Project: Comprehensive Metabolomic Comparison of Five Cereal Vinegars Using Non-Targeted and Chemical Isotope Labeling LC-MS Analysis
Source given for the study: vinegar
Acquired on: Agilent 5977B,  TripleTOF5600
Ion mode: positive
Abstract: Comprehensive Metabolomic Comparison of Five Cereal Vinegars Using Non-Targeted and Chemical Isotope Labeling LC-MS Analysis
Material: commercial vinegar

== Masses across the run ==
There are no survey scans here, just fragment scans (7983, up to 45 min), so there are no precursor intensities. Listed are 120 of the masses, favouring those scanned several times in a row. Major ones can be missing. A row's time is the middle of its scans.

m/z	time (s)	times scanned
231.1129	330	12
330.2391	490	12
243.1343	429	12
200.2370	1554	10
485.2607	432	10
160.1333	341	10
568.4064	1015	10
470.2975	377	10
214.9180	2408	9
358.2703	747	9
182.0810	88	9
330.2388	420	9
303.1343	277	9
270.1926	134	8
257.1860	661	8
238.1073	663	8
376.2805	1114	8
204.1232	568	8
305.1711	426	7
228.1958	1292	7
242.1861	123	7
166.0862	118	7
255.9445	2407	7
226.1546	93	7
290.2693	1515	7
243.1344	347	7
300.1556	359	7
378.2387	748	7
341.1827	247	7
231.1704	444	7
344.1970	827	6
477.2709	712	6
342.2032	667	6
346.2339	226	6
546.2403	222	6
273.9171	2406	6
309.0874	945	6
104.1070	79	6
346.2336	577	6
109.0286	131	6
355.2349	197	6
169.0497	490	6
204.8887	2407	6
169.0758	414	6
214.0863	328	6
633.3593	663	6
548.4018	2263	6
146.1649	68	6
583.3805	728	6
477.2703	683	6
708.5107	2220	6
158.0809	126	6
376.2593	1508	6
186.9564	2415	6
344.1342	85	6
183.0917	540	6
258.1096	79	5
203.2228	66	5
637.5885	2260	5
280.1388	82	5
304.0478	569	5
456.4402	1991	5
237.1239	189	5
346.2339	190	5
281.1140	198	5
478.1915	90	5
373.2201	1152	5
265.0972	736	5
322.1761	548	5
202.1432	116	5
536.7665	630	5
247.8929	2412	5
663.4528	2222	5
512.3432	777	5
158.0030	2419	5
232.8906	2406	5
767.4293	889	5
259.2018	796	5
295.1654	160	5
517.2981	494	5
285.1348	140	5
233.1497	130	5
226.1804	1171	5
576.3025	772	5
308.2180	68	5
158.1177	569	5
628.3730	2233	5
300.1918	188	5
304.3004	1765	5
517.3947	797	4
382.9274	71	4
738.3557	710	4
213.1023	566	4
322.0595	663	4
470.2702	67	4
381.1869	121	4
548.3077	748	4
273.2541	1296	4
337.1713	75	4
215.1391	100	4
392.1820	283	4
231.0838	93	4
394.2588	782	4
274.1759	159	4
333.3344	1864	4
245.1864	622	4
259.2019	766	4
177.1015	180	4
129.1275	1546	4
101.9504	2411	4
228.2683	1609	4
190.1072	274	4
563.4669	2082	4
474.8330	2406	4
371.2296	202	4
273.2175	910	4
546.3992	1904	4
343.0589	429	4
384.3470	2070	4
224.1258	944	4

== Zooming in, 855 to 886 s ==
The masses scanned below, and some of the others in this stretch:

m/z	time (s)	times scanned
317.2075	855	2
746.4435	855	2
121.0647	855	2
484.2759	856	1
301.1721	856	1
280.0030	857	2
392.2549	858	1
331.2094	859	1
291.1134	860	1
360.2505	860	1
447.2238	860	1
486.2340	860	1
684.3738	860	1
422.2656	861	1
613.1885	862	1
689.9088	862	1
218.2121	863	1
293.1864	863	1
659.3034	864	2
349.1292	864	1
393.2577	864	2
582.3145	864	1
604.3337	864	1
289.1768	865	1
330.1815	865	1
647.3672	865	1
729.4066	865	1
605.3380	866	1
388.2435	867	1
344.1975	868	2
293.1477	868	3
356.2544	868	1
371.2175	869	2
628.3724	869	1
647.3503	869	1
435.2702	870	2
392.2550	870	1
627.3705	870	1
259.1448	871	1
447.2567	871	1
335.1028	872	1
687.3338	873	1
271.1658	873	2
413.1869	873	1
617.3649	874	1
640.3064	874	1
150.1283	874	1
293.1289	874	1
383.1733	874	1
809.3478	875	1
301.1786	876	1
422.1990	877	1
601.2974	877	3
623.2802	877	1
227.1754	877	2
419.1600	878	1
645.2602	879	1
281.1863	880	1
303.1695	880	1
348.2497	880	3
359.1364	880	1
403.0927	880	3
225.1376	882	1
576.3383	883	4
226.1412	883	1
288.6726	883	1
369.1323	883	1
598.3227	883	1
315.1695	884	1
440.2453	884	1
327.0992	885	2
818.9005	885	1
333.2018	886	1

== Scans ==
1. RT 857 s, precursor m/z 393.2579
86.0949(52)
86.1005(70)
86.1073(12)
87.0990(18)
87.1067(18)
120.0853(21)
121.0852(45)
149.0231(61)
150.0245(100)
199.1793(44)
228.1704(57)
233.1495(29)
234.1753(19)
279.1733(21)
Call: Tentative composition C21H34N3O4+. What was isolated is the M+1 isotope of that ion.

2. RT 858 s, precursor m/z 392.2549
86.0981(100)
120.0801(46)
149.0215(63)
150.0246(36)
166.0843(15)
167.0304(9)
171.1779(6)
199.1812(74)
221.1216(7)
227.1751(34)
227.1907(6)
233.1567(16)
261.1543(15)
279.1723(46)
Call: The ion is C21H34N3O4+. Class: Polypeptides. A better scan would help confirm this.
Peak assignments:
- 279.1723 C15H23N2O3+ loss of C6H11NO
- 227.1751 C12H23N2O2+ loss of C9H11NO2
- 199.1812 C11H23N2O+ loss of C10H11NO3
- 120.0801 C8H10N+

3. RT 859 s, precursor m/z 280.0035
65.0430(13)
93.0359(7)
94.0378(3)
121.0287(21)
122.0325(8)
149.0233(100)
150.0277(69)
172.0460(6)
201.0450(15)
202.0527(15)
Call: Candidate ion formulas, none certain: C9H11ClNO5S+, score 0.11. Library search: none.

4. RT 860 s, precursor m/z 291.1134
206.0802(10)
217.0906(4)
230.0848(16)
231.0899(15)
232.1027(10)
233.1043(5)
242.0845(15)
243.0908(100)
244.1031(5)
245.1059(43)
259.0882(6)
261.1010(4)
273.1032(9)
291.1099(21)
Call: Ion C18H15N2O2+, likely [M+H]+ of C18H14N2O2; structure open.
Peak assignments:
- 291.1099 C18H15N2O2+ precursor
- 273.1032 C18H13N2O+ loss of H2O
- 261.1010 C17H13N2O+ loss of CH2O
- 259.0882 C17H11N2O+ loss of CH4O
- 243.0908 C17H11N2+ loss of CH4O2
- 242.0845 C17H10N2+•
- 230.0848 C16H10N2+•

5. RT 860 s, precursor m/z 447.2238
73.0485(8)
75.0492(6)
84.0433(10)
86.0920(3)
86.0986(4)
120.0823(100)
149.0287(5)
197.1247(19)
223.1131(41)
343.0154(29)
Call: Tentative composition C22H31N4O6+. A better scan would help confirm this. Some main peaks are unassigned, so the spectrum may be mixed.

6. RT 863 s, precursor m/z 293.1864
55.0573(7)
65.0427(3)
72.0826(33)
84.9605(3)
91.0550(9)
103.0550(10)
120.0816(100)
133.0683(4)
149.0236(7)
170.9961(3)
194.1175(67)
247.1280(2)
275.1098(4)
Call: Likely CCOC(=O)C(Cc1ccccc1)NC(=O)C(N)C(C)C or a close isomer (C16H24N2O3, [M+H]+). Class: Carboxylic acids and derivatives.
Peak assignments:
- 194.1175 C11H16NO2+ loss of C5H9NO
- 149.0236 C8H5O3+ loss of C8H20N2
- 120.0816 C8H10N+ loss of C8H15NO3
- 103.0550 C8H7+ loss of C8H18N2O3
- 91.0550 C7H7+

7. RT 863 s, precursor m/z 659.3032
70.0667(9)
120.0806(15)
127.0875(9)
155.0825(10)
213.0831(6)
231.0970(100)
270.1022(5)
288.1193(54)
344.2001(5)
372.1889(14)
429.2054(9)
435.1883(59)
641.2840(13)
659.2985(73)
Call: Small ions: 127.0875 C6H11N2O+, 120.0806 C8H10N+. Commonly read as 120.0806 (phenylalanine immonium), though other structures fit. Formula: undetermined. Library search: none.

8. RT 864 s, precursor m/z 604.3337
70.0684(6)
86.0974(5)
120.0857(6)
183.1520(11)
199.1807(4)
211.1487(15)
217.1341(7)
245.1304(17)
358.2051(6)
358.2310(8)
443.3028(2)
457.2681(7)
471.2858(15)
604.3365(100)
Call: [M+H]+ of C30H45N5O8; a weak lead is CC(C)CC(N)C(=O)N1CCCC1C(=O)NC(CC(=O)O)C(=O)NC(CC(C)C)C(=O)NC(Cc1ccccc1)C(=O)O or something close to it.
Candidates for C30H45N5O8 [M+H]+, with the chance of each:
- 0.17 CC(C)CC(N)C(=O)N1CCCC1C(=O)NC(CC(=O)O)C(=O)NC(CC(C)C)C(=O)NC(Cc1ccccc1)C(=O)O
- 0.06 CC(C)CC(NC(=O)C1CCCN1C(=O)C(Cc1ccccc1)NC(=O)C(N)CCC(=O)O)C(=O)NC(C(=O)O)C(C)C
- 0.04 CCC(C)C(NC(=O)C(CC(=O)O)NC(=O)C(Cc1ccccc1)NC(=O)C1CCCN1C(=O)C(N)CC(C)C)C(=O)O (in silico)
- 0.04 CCC(C)C(NC(=O)C(CC(C)C)NC(=O)C1CCCN1C(=O)C(N)Cc1ccccc1)C(=O)NC(CC(=O)O)C(=O)O (in silico)
- 0.03 CCC(C)C(NC(=O)C(Cc1ccccc1)NC(=O)C1CCCN1C(=O)C(N)CC(C)C)C(=O)NC(CC(=O)O)C(=O)O (in silico)
- 0.66 not listed
Peak assignments:
- 604.3365 C30H46N5O8+ precursor
- 358.2310 C12H32N5O7+
- 245.1304 C14H17N2O2+
- 217.1341 C13H17N2O+
- 211.1487 C16H19+
- 199.1807 C11H23N2O+
- 86.0974 C5H12N+

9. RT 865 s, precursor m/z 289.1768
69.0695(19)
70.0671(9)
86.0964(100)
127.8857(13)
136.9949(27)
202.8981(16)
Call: Neutral losses: C8H13NO5 to 86.0964. Small ions: 86.0964 C5H12N+, 69.0695 C5H9+. Commonly read as 86.0964 (leucine or isoleucine immonium), though other structures fit. Formula: undetermined. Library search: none.

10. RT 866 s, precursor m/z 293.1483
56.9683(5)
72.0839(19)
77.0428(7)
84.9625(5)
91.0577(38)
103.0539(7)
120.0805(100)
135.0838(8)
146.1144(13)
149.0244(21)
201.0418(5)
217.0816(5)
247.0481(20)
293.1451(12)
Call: Ion C13H22N2NaO4+, likely [M+Na]+ of C13H22N2O4; structure open. Class: Carboxylic acids and derivatives. Another ion of the same compound would help confirm this.
Peak assignments:
- 293.1451 C13H22N2NaO4+ precursor
- 149.0244 C8H5O3+
- 120.0805 C8H10N+ loss of C5H12NNaO4
- 103.0539 C8H7+

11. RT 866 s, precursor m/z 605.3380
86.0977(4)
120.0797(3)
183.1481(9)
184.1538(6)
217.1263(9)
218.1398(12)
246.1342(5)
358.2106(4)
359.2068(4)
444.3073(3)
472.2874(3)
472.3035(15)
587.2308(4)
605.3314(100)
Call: Ion C30H46N5O8+, likely [M+H]+ of C30H45N5O8; structure open. What was isolated is the M+1 isotope of that ion.

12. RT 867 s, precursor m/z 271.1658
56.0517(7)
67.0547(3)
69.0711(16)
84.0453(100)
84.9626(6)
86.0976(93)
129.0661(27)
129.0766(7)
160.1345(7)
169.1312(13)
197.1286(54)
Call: Ion C13H23N2O4+, likely [M+H]+ of C13H22N2O4; structure open. Class: Carboxylic acids and derivatives.
Candidates for C13H22N2O4 [M+H]+, with the chance of each:
- 0.21 CCOC(=O)C(NC(=O)C1CCC(=O)N1)C(C)CC (in silico)
- 0.79 not listed
Peak assignments:
- 197.1286 C10H17N2O2+ loss of C3H6O2
- 160.1345 C8H18NO2+ loss of C5H5NO2
- 129.0661 C5H9N2O2+ loss of C8H14O2
- 86.0976 C5H12N+ loss of C8H11NO4
- 84.0453 C4H6NO+ loss of C9H17NO3
- 69.0711 C5H9+

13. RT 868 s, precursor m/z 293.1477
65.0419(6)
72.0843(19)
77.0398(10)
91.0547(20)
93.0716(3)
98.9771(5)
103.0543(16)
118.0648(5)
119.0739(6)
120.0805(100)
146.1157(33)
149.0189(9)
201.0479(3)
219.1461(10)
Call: Ion C13H22N2NaO4+, likely [M+Na]+ of C13H22N2O4; structure open. Class: Carboxylic acids and derivatives. Another ion of the same compound would help confirm this.
Peak assignments:
- 219.1461 C11H20N2NaO+ loss of C2H2O3
- 120.0805 C8H10N+ loss of C5H12NNaO4
- 118.0648 C8H8N+
- 103.0543 C8H7+
- 91.0547 C7H7+
- 77.0398 C6H5+

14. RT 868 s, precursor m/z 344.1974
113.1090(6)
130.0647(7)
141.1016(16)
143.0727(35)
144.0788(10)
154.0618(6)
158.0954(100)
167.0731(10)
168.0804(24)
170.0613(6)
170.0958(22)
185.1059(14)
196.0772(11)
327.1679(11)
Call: Ion C19H26N3O3+, likely [M+H]+ of C19H25N3O3; structure open.
Candidates for C19H25N3O3 [M+H]+, with the chance of each:
- 0.08 CC(C)CC(NC(=O)C1Cc2c([nH]c3ccccc23)C(C)N1)C(=O)O (in silico)
- 0.05 CCC(C)C(NC(=O)C1Cc2c([nH]c3ccccc23)C(C)N1)C(=O)O (in silico)
- 0.87 not listed
Peak assignments:
- 196.0772 C13H10NO+ loss of C6H16N2O2
- 170.0958 C12H12N+ loss of C7H14N2O3
- 170.0613 C11H8NO+ loss of C8H18N2O2
- 168.0804 C12H10N+ loss of C7H16N2O3
- 154.0618 C6H8N3O2+ loss of C13H18O
- 143.0727 C10H9N+•
- 141.1016 C7H13N2O+
- 130.0647 C9H8N+

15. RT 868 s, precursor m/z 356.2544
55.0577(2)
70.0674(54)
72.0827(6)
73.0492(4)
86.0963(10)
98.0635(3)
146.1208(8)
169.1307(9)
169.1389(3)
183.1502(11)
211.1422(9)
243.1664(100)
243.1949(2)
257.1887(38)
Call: The ion is C18H34N3O4+. A better scan would help confirm this. Some main peaks are unassigned, so the spectrum may be mixed.

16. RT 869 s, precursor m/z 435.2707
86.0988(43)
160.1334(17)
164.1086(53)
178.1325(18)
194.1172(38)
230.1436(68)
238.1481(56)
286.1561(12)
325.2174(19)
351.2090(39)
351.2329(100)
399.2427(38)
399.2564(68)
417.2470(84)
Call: Small ions: 164.1086 C10H14NO+. Formula: undetermined. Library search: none.

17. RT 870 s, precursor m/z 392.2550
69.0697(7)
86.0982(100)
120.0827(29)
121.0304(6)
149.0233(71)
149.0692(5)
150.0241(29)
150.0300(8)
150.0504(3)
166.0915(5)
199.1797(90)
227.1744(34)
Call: The ion is C21H34N3O4+. Class: Polypeptides.
Peak assignments:
- 227.1744 C12H23N2O2+ loss of C9H11NO2
- 199.1797 C11H23N2O+ loss of C10H11NO3
- 150.0300 C6H4N3O2+
- 149.0233 C8H5O3+
- 69.0697 C5H9+

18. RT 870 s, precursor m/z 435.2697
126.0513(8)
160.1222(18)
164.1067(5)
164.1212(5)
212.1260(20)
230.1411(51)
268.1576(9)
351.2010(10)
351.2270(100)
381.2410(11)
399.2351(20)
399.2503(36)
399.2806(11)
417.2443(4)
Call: Neutral losses: 2 H2O to 399.2503, 3 H2O to 381.2410. Formula: undetermined. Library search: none.

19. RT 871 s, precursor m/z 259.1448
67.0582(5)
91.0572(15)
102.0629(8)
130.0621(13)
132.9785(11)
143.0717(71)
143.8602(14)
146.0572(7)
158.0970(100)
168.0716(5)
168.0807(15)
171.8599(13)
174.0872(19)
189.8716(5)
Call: Ion C15H19N2O2+, likely [M+H]+ of C15H18N2O2; structure open.

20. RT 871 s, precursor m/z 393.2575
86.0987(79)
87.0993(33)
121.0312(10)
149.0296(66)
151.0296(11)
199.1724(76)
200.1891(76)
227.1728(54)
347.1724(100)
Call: Tentative composition C21H34N3O4+. What was isolated is the M+1 isotope of that ion.

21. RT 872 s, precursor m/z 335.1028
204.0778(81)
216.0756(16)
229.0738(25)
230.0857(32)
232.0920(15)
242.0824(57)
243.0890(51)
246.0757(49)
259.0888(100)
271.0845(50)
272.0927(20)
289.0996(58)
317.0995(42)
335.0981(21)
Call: Ion C19H15N2O4+, likely [M+H]+ of C19H14N2O4; structure open.
Peak assignments:
- 289.0996 C18H13N2O2+ loss of CH2O2
- 271.0845 C15H13NO4+•
- 259.0888 C17H11N2O+ loss of C2H4O3
- 246.0757 C13H12NO4+ loss of C6H3N
- 242.0824 C14H12NO3+ loss of C5H3NO
- 230.0857 C16H10N2+•
- 229.0738 C13H11NO3+•

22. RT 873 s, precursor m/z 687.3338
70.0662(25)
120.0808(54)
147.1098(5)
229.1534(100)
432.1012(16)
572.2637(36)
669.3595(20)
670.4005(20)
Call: Small ions: 120.0808 C8H10N+, 70.0662 C4H8N+. Commonly read as 120.0808 (phenylalanine immonium), 70.0662 (proline immonium), though other structures fit. Formula: undetermined. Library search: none.

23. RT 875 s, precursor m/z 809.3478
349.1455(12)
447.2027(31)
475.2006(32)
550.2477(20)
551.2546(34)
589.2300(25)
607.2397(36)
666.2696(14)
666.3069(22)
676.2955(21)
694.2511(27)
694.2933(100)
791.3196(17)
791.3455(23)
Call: Tentative composition C41H50N6NaO10+.

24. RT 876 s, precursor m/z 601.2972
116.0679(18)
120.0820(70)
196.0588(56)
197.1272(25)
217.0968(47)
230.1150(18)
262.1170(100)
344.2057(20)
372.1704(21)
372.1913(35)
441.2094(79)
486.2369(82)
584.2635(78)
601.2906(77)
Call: Small ions: 120.0820 C8H10N+. Commonly read as 120.0820 (phenylalanine immonium), though other structures fit. Formula: undetermined. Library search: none.

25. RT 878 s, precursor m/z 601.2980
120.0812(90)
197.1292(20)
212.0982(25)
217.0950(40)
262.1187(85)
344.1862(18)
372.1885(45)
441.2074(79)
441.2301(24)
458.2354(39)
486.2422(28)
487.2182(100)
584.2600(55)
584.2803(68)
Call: Small ions: 120.0812 C8H10N+. Commonly read as 120.0812 (phenylalanine immonium), though other structures fit. Formula: undetermined. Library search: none.

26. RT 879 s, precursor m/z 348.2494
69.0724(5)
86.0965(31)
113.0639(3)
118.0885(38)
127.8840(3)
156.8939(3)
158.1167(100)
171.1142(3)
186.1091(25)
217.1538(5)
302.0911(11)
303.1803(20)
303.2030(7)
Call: Tentative composition C16H34N3O5+.
Peak assignments:
- 217.1538 C10H21N2O3+ loss of C6H13NO2
- 158.1167 C8H16NO2+ loss of C8H18N2O3
- 86.0965 C5H12N+

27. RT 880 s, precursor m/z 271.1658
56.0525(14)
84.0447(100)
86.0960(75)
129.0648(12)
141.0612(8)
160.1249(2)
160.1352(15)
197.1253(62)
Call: Small ions: 86.0960 C5H12N+, 84.0447 C4H6NO+. Commonly read as 86.0960 (leucine or isoleucine immonium), 84.0447 (glutamate or glutamine fragment), though other structures fit. Formula: undetermined. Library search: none.

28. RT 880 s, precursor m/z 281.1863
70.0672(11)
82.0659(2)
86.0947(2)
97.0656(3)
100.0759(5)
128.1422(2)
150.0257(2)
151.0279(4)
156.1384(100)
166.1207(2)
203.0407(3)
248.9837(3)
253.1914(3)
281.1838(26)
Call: Ion C15H25N2O3+, likely [M+H]+ of C15H24N2O3; structure open. Class: Carboxylic acids and derivatives.
Peak assignments:
- 281.1838 C15H25N2O3+ precursor
- 156.1384 C9H18NO+ loss of C6H7NO2
- 100.0759 C5H10NO+ loss of C10H15NO2

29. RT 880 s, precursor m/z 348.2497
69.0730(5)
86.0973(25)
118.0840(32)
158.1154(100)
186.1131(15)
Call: Ion C16H34N3O5+, likely [M+NH4]+ of C16H30N2O5; structure open. Some main peaks are unassigned, so the spectrum may be mixed.

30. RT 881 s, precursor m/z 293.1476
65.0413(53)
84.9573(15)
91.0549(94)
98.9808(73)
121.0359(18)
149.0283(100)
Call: Tentative composition C13H22N2NaO4+. Another ion of the same compound would help confirm this.

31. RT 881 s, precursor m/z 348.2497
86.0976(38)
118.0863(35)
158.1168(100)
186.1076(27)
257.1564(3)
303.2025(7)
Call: Ion C16H34N3O5+, likely [M+NH4]+ of C16H30N2O5; structure open.
Peak assignments:
- 158.1168 C8H16NO2+ loss of C8H18N2O3
- 118.0863 C5H12NO2+
- 86.0976 C5H12N+

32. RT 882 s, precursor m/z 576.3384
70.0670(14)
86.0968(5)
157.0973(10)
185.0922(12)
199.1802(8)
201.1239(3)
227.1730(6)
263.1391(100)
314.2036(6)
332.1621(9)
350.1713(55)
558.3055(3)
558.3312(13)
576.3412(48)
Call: Ion C29H46N5O7+, likely [M+H]+ of C29H45N5O7; structure open. Class: Polypeptides. A better scan would help confirm this.
Peak assignments:
- 576.3412 C29H46N5O7+ precursor
- 558.3312 C29H44N5O6+ loss of H2O
- 350.1713 C17H24N3O5+
- 332.1621 C17H22N3O4+
- 314.2036 C10H28N5O6+
- 263.1391 C14H19N2O3+
- 199.1802 C11H23N2O+
- 185.0922 C8H13N2O3+
- 157.0973 C7H13N2O2+
- 86.0968 C5H12N+

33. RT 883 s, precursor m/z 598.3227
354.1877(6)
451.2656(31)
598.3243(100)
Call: Comes out with scan 32, and the two masses fit one molecule, C29H45N5O7, as [M+H]+ there and [M+Na]+ here. That would make the ion C29H45N5NaO7+.
Peak assignments:
- 598.3243 C29H45N5NaO7+ precursor
- 354.1877 C16H29NNaO6+

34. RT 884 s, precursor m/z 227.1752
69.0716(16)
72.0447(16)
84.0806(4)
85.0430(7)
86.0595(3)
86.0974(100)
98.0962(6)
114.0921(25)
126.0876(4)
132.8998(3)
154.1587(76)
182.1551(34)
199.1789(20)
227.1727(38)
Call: The ion is C12H23N2O2+. Class: Carboxylic acids and derivatives.
Peak assignments:
- 182.1551 C11H20NO+ loss of CH3NO
- 154.1587 C10H20N+ loss of C2H3NO2
- 114.0921 C6H12NO+ loss of C6H11NO
- 98.0962 C6H12N+ loss of C6H11NO2
- 86.0974 C5H12N+ loss of C7H11NO2
- 72.0447 C3H6NO+ loss of C9H17NO

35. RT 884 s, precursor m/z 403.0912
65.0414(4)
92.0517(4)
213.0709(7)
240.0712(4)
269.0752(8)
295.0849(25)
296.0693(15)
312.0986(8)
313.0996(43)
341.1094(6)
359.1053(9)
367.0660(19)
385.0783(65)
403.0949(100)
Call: Formula: undetermined. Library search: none.

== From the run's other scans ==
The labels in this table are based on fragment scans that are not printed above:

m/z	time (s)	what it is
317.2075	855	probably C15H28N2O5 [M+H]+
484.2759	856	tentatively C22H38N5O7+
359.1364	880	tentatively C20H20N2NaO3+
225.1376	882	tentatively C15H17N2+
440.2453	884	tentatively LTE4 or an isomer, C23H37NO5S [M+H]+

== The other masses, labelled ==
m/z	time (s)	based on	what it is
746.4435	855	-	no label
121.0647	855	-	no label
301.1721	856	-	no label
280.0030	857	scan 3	no label
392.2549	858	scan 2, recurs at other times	probably C21H34N3O4+ (perhaps background, or a peak's tail)
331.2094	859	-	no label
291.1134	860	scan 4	probably C18H14N2O2 [M+H]+
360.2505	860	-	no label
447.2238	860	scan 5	tentatively C22H31N4O6+ (the spectrum may be mixed)
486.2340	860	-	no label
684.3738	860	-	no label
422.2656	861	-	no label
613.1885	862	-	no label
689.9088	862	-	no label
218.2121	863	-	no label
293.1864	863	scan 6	likely CCOC(=O)C(Cc1ccccc1)NC(=O)C(N)C(C)C or an isomer, C16H24N2O3 [M+H]+
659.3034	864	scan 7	no label
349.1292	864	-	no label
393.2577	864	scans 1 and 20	perhaps an isotope peak of C21H34N3O4+
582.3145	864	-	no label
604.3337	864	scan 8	tentatively CC(C)CC(N)C(=O)N1CCCC1C(=O)NC(CC(=O)O)C(=O)NC(CC(C)C)C(=O)NC(Cc1ccccc1)C(=O)O or an isomer, C30H45N5O8 [M+H]+
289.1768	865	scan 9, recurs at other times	no label (perhaps background, or a peak's tail)
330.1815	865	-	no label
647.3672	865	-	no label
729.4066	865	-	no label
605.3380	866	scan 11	perhaps an isotope peak of C30H46N5O8+
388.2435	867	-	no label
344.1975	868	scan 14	probably C19H25N3O3 [M+H]+
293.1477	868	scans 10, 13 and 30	probably C13H22N2O4 [M+Na]+
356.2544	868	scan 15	probably C18H34N3O4+ (the spectrum may be mixed)
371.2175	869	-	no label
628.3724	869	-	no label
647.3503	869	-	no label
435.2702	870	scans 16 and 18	no label
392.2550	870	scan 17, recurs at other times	C21H34N3O4+ (perhaps background, or a peak's tail)
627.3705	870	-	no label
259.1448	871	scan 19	probably C15H18N2O2 [M+H]+
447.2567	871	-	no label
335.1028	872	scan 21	probably C19H14N2O4 [M+H]+
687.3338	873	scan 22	no label
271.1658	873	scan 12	probably C13H22N2O4 [M+H]+
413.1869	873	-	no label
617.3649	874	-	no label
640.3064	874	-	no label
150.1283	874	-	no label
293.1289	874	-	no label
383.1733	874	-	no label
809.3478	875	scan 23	tentatively C41H50N6NaO10+
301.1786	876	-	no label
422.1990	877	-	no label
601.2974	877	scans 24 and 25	no label
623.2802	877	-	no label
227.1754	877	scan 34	C12H23N2O2+
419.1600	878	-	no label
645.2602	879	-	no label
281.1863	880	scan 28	probably C15H24N2O3 [M+H]+
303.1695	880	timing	probably [M+Na]+ of the molecule that gives 281.1863 (C15H24N2O3)
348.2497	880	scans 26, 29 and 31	probably C16H30N2O5 [M+NH4]+ (the spectrum may be mixed)
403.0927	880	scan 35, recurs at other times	no label (perhaps background, or a peak's tail)
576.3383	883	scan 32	probably C29H45N5O7 [M+H]+
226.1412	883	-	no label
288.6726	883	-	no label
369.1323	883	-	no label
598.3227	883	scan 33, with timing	probably [M+Na]+ of the molecule that gives 576.3383 (C29H45N5O7)
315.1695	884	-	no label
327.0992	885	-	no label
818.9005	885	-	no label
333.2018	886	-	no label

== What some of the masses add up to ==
- At 880 s, 2 masses probably come from one molecule, C15H24N2O3: 281.1863 [M+H]+ and 303.1695 [M+Na]+.
- At 883 s, 2 masses probably come from one molecule, C29H45N5O7: 576.3383 [M+H]+ and 598.3227 [M+Na]+.